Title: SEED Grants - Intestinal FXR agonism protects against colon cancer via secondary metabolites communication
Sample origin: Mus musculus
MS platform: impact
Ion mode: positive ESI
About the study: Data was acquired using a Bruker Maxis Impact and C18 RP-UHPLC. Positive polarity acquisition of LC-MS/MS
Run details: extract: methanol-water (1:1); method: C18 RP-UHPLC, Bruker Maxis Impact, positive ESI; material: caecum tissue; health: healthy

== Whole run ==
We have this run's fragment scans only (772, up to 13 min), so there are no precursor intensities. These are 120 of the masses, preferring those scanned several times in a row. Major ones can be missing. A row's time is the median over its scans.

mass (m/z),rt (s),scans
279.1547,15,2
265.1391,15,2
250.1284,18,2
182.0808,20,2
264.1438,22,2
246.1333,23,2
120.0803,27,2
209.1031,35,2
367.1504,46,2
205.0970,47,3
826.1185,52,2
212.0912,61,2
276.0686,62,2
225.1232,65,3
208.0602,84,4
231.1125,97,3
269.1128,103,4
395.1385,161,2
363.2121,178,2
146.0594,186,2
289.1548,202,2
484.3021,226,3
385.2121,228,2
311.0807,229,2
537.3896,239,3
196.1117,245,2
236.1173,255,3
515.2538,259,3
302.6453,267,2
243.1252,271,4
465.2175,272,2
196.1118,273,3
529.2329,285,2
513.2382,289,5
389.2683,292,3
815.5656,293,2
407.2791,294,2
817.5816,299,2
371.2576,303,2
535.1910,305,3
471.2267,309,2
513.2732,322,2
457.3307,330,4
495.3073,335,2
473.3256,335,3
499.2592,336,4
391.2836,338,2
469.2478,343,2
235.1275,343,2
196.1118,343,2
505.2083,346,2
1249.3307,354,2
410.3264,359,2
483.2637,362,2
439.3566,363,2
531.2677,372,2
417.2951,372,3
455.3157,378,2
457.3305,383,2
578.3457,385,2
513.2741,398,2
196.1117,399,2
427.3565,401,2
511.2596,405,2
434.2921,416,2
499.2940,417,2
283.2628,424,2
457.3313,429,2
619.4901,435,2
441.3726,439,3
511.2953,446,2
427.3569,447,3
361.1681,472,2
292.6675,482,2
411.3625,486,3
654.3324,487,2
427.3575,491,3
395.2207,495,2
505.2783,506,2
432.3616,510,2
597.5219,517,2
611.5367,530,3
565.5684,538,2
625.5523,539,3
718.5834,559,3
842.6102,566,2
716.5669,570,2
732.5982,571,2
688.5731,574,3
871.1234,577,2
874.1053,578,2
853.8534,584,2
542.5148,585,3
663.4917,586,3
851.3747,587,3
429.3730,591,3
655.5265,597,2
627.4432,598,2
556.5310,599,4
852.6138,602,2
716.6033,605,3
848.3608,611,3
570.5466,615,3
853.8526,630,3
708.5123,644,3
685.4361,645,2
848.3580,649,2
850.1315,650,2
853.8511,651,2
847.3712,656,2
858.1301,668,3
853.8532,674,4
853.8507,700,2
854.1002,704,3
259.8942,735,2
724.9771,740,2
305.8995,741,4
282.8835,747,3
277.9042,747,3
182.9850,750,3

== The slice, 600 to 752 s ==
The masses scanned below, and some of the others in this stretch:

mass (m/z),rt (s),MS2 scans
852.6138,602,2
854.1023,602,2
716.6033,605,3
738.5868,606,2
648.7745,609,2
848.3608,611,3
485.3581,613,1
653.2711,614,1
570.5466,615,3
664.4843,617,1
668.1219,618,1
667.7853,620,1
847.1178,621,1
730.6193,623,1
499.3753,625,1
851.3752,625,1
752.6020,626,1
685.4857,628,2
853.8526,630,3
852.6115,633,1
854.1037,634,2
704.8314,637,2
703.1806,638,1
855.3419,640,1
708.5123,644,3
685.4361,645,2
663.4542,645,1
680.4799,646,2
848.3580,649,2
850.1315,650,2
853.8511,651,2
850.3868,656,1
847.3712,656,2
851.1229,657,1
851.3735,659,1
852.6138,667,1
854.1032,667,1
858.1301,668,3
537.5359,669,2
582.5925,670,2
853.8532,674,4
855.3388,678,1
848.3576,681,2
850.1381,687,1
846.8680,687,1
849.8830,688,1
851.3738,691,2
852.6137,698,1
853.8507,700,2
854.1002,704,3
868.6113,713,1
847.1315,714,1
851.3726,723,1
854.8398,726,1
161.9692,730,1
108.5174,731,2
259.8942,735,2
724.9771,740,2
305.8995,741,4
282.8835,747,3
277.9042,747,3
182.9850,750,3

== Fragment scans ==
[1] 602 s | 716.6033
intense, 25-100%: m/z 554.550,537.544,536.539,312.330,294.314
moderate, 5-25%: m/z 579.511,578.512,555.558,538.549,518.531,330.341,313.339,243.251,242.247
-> Likely the lipid HexCer 35:0;O2 (C41H81NO8, [M+H]+). Estimated probability 0.76.
Fragment ions:
- 554.550 C35H72NO3+
- 536.539 C35H70NO2+
- 294.314 C20H40N+
- 242.247 C15H32NO+

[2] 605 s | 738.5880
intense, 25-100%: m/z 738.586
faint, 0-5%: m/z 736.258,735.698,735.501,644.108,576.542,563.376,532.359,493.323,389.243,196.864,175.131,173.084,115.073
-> Appears at about the same time as scan 1, and together they fit one molecule, C41H81NO8, as [M+H]+ there and [M+Na]+ here. That would make the ion C41H81NNaO8+.

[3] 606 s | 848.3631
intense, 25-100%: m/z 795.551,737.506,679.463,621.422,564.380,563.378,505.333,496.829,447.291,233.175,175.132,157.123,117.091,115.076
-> Fragments with one fitting formula: 117.091 C6H13O2+, 115.076 C6H11O2+.

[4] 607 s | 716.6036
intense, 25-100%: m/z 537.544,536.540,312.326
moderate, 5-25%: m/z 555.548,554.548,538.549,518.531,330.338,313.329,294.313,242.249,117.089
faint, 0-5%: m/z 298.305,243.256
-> A weak lead: HexCer 35:0;O2, C41H81NO8, [M+H]+. Estimated probability 0.58.
Fragment ions:
- 555.548 C39H71O+
- 554.548 C35H72NO3+
- 536.540 C35H70NO2+
- 312.326 C20H42NO+

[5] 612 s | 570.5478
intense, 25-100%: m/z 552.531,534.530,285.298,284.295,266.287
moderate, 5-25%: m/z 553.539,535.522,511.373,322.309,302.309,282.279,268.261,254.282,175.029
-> Composition C35H72NO4+; not identified further. This scan alone may not settle the call.

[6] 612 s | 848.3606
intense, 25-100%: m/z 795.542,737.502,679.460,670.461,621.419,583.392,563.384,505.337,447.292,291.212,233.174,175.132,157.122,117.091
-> Fragments with one fitting formula: 157.122 C9H17O2+.

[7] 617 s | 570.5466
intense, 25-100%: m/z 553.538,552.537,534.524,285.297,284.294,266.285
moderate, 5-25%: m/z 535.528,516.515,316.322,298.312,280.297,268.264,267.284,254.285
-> Composition C35H72NO4+; not identified further. This scan alone may not settle the call.

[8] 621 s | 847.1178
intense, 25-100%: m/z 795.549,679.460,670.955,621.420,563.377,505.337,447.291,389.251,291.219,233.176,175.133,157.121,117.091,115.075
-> Fragments with one fitting formula: 117.091 C6H13O2+, 115.075 C6H11O2+.

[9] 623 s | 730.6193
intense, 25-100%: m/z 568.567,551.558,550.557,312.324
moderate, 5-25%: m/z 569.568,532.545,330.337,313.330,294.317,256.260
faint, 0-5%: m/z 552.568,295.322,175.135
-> Composition C42H84NO8+; not identified further.

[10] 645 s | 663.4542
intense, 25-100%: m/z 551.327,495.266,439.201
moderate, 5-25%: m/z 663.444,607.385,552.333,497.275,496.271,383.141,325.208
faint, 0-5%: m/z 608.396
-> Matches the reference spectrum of Tris(2,4-di-tert-butylphenyl)phosphate. Formula C42H63O4P, ion [M+H]+, structure CC(C)(C)c1ccc(OP(=O)(Oc2ccc(C(C)(C)C)cc2C(C)(C)C)Oc2ccc(C(C)(C)C)cc2C(C)(C)C)c(C(C)(C)C)c1. (Organic acids and derivatives / Organic phosphoric acids and derivatives).
Fragment ions:
- 663.444 C42H64O4P+ (precursor)
- 552.333 C34H49O4P+•
- 551.327 C34H48O4P+
- 495.266 C30H40O4P+
- 439.201 C26H32O4P+

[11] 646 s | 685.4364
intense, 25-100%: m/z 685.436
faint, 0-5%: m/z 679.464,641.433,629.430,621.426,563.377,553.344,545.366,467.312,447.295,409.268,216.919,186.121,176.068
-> Comes out with scan 10, and the two masses fit one molecule, C42H63O4P, as [M+H]+ there and [M+Na]+ here. That would make the ion C42H63NaO4P+.

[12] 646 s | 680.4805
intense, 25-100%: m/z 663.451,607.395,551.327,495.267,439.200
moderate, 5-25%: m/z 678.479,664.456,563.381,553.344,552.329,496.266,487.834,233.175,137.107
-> Elutes with scan 10, and together they fit one molecule, C42H63O4P, as [M+H]+ there and [M+NH4]+ here. Tentatively Tris(2,4-di-tert-butylphenyl)phosphate, CC(C)(C)c1ccc(OP(=O)(Oc2ccc(C(C)(C)C)cc2C(C)(C)C)Oc2ccc(C(C)(C)C)cc2C(C)(C)C)c(C(C)(C)C)c1 (C42H63O4P, [M+NH4]+). Estimated probability 0.58.
Candidates for C42H63O4P [M+NH4]+, with the chance of each:
- Tris(2,4-di-tert-butylphenyl)phosphate, CC(C)(C)c1ccc(OP(=O)(Oc2ccc(C(C)(C)C)cc2C(C)(C)C)Oc2ccc(C(C)(C)C)cc2C(C)(C)C)c(C(C)(C)C)c1, p=0.58
- something else, p=0.42
Fragment ions:
- 664.456 C42H65O4P+•
- 663.451 C42H64O4P+ (loss of NH3)
- 553.344 C34H50O4P+
- 551.327 C34H48O4P+
- 439.200 C26H32O4P+

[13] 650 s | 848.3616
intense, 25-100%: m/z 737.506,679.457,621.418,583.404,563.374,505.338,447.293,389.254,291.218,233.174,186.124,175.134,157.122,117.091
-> Fragments with one fitting formula: 157.122 C9H17O2+, 117.091 C6H13O2+.

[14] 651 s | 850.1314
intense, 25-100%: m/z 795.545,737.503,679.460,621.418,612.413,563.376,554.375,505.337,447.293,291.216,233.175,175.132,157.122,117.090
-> Fragments with one fitting formula: 157.122 C9H17O2+.

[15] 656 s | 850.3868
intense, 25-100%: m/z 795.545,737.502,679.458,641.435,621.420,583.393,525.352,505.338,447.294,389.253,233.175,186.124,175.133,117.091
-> Fragments with one fitting formula: 117.091 C6H13O2+.

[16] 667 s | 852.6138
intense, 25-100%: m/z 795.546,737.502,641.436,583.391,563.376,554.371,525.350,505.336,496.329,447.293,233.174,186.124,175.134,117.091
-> Fragments with one fitting formula: 117.091 C6H13O2+.

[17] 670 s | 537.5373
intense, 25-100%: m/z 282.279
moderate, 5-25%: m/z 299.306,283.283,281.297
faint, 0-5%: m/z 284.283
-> [M+H]+ of C34H68N2O2; a weak lead is N-[2-(hexadecanoylamino)ethyl]hexadecanamide, CCCCCCCCCCCCCCCC(=O)NCCNC(=O)CCCCCCCCCCCCCCC or something close to it. This scan alone may not settle the call. Estimated probability 0.61.
Fragment ions:
- 282.279 C18H36NO+

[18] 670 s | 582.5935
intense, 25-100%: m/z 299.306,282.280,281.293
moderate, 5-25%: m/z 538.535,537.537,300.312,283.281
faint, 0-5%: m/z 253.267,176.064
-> Tentative composition C36H76N3O2+. This scan alone may not settle the call.

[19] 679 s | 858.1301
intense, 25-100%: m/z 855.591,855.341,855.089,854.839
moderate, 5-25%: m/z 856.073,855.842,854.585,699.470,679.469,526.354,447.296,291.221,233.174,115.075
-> Fragments with one fitting formula: 115.075 C6H11O2+.

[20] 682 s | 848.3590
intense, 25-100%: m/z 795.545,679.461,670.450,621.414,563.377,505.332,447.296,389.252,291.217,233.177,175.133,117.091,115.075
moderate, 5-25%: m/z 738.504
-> Fragments with one fitting formula: 117.091 C6H13O2+, 115.075 C6H11O2+.

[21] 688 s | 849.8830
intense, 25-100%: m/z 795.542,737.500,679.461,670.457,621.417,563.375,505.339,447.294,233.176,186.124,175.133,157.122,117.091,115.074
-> Fragments with one fitting formula: 157.122 C9H17O2+, 117.091 C6H13O2+.

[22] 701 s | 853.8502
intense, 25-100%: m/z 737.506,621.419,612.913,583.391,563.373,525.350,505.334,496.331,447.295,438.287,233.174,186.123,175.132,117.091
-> Fragments with one fitting formula: 117.091 C6H13O2+.

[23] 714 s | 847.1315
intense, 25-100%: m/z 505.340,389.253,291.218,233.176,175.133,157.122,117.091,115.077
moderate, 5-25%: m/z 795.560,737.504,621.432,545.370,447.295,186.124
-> Fragments with one fitting formula: 157.122 C9H17O2+, 117.091 C6H13O2+.

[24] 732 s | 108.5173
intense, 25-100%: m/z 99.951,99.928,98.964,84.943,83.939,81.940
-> Likely inorganic or metal-containing ion. Estimated probability 0.80.

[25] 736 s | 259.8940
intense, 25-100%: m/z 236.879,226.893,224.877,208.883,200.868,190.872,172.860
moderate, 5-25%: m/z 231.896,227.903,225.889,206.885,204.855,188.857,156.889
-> Likely inorganic or metal-containing ion. Estimated probability 0.80.

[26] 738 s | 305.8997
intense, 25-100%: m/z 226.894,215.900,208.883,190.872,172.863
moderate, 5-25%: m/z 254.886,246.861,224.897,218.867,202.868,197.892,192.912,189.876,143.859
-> Likely inorganic or metal-containing ion. Estimated probability 0.80.

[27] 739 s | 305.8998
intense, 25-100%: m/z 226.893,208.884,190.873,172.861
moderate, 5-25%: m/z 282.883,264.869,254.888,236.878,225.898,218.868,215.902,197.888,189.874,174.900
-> Likely inorganic or metal-containing ion. Estimated probability 0.80.

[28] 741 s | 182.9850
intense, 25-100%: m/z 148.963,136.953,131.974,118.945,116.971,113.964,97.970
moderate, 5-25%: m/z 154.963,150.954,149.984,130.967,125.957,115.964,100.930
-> Likely inorganic or metal-containing ion. Estimated probability 0.80.

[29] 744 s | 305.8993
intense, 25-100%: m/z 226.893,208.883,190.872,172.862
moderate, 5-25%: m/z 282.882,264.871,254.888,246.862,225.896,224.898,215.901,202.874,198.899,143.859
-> Likely inorganic or metal-containing ion. Estimated probability 0.80.

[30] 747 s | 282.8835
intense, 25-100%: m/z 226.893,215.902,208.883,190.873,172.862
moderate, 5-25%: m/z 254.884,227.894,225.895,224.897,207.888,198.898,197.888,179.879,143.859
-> Likely inorganic or metal-containing ion. Estimated probability 0.80.

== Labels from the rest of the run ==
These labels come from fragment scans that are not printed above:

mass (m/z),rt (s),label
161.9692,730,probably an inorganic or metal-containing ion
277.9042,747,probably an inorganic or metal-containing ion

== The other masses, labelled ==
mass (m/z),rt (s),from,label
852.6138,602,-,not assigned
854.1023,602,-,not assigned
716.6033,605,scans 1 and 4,"likely HexCer 35:0;O2, C41H81NO8 [M+H]+"
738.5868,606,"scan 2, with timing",probably [M+Na]+ of the molecule that gives 716.6033 (likely HexCer 35:0;O2)
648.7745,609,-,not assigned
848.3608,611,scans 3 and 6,not assigned
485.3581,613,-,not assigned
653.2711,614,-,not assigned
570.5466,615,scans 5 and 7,probably C35H72NO4+
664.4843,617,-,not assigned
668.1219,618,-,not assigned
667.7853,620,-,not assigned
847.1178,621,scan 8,not assigned
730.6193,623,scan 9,probably C42H84NO8+
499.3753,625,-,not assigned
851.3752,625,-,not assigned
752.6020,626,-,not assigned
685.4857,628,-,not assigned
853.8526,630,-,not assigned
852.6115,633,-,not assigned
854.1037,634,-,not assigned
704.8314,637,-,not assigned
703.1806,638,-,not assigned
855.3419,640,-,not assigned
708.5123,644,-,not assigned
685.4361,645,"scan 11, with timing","probably [M+Na]+ of the molecule that gives 663.4542 (putatively Tris(2,4-di-tert-butylphenyl)phosphate), usually a lab contaminant"
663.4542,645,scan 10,"putatively Tris(2,4-di-tert-butylphenyl)phosphate, C42H63O4P [M+H]+, usually a lab contaminant"
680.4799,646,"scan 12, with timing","probably [M+NH4]+ of the molecule that gives 663.4542 (putatively Tris(2,4-di-tert-butylphenyl)phosphate), usually a lab contaminant"
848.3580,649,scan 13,not assigned
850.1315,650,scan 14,not assigned
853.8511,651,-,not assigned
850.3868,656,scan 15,not assigned
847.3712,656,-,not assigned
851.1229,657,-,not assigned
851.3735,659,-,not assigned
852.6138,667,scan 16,not assigned
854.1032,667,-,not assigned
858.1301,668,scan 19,not assigned
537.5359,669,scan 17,"tentatively N-[2-(hexadecanoylamino)ethyl]hexadecanamide or an isomer, C34H68N2O2 [M+H]+, usually a lab contaminant"
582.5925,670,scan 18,tentatively C36H76N3O2+
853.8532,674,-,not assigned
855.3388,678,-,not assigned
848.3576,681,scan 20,not assigned
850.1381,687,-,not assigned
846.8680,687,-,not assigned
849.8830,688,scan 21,not assigned
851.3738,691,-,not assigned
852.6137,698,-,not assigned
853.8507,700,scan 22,not assigned
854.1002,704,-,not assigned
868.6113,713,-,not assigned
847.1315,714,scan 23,not assigned
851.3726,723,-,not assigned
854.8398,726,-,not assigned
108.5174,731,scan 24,probably an inorganic or metal-containing ion
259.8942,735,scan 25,probably an inorganic or metal-containing ion
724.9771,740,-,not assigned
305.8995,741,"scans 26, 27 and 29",probably an inorganic or metal-containing ion
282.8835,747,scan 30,probably an inorganic or metal-containing ion
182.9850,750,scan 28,probably an inorganic or metal-containing ion

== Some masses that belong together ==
- At 605 s, 2 masses probably come from one molecule, likely HexCer 35:0;O2 (C41H81NO8): 716.6033 [M+H]+ and 738.5868 [M+Na]+.
- At 645 s, 3 masses probably come from one molecule, putatively Tris(2,4-di-tert-butylphenyl)phosphate (C42H63O4P), usually a lab contaminant: 663.4542 [M+H]+, 685.4361 [M+Na]+ and 680.4799 [M+NH4]+.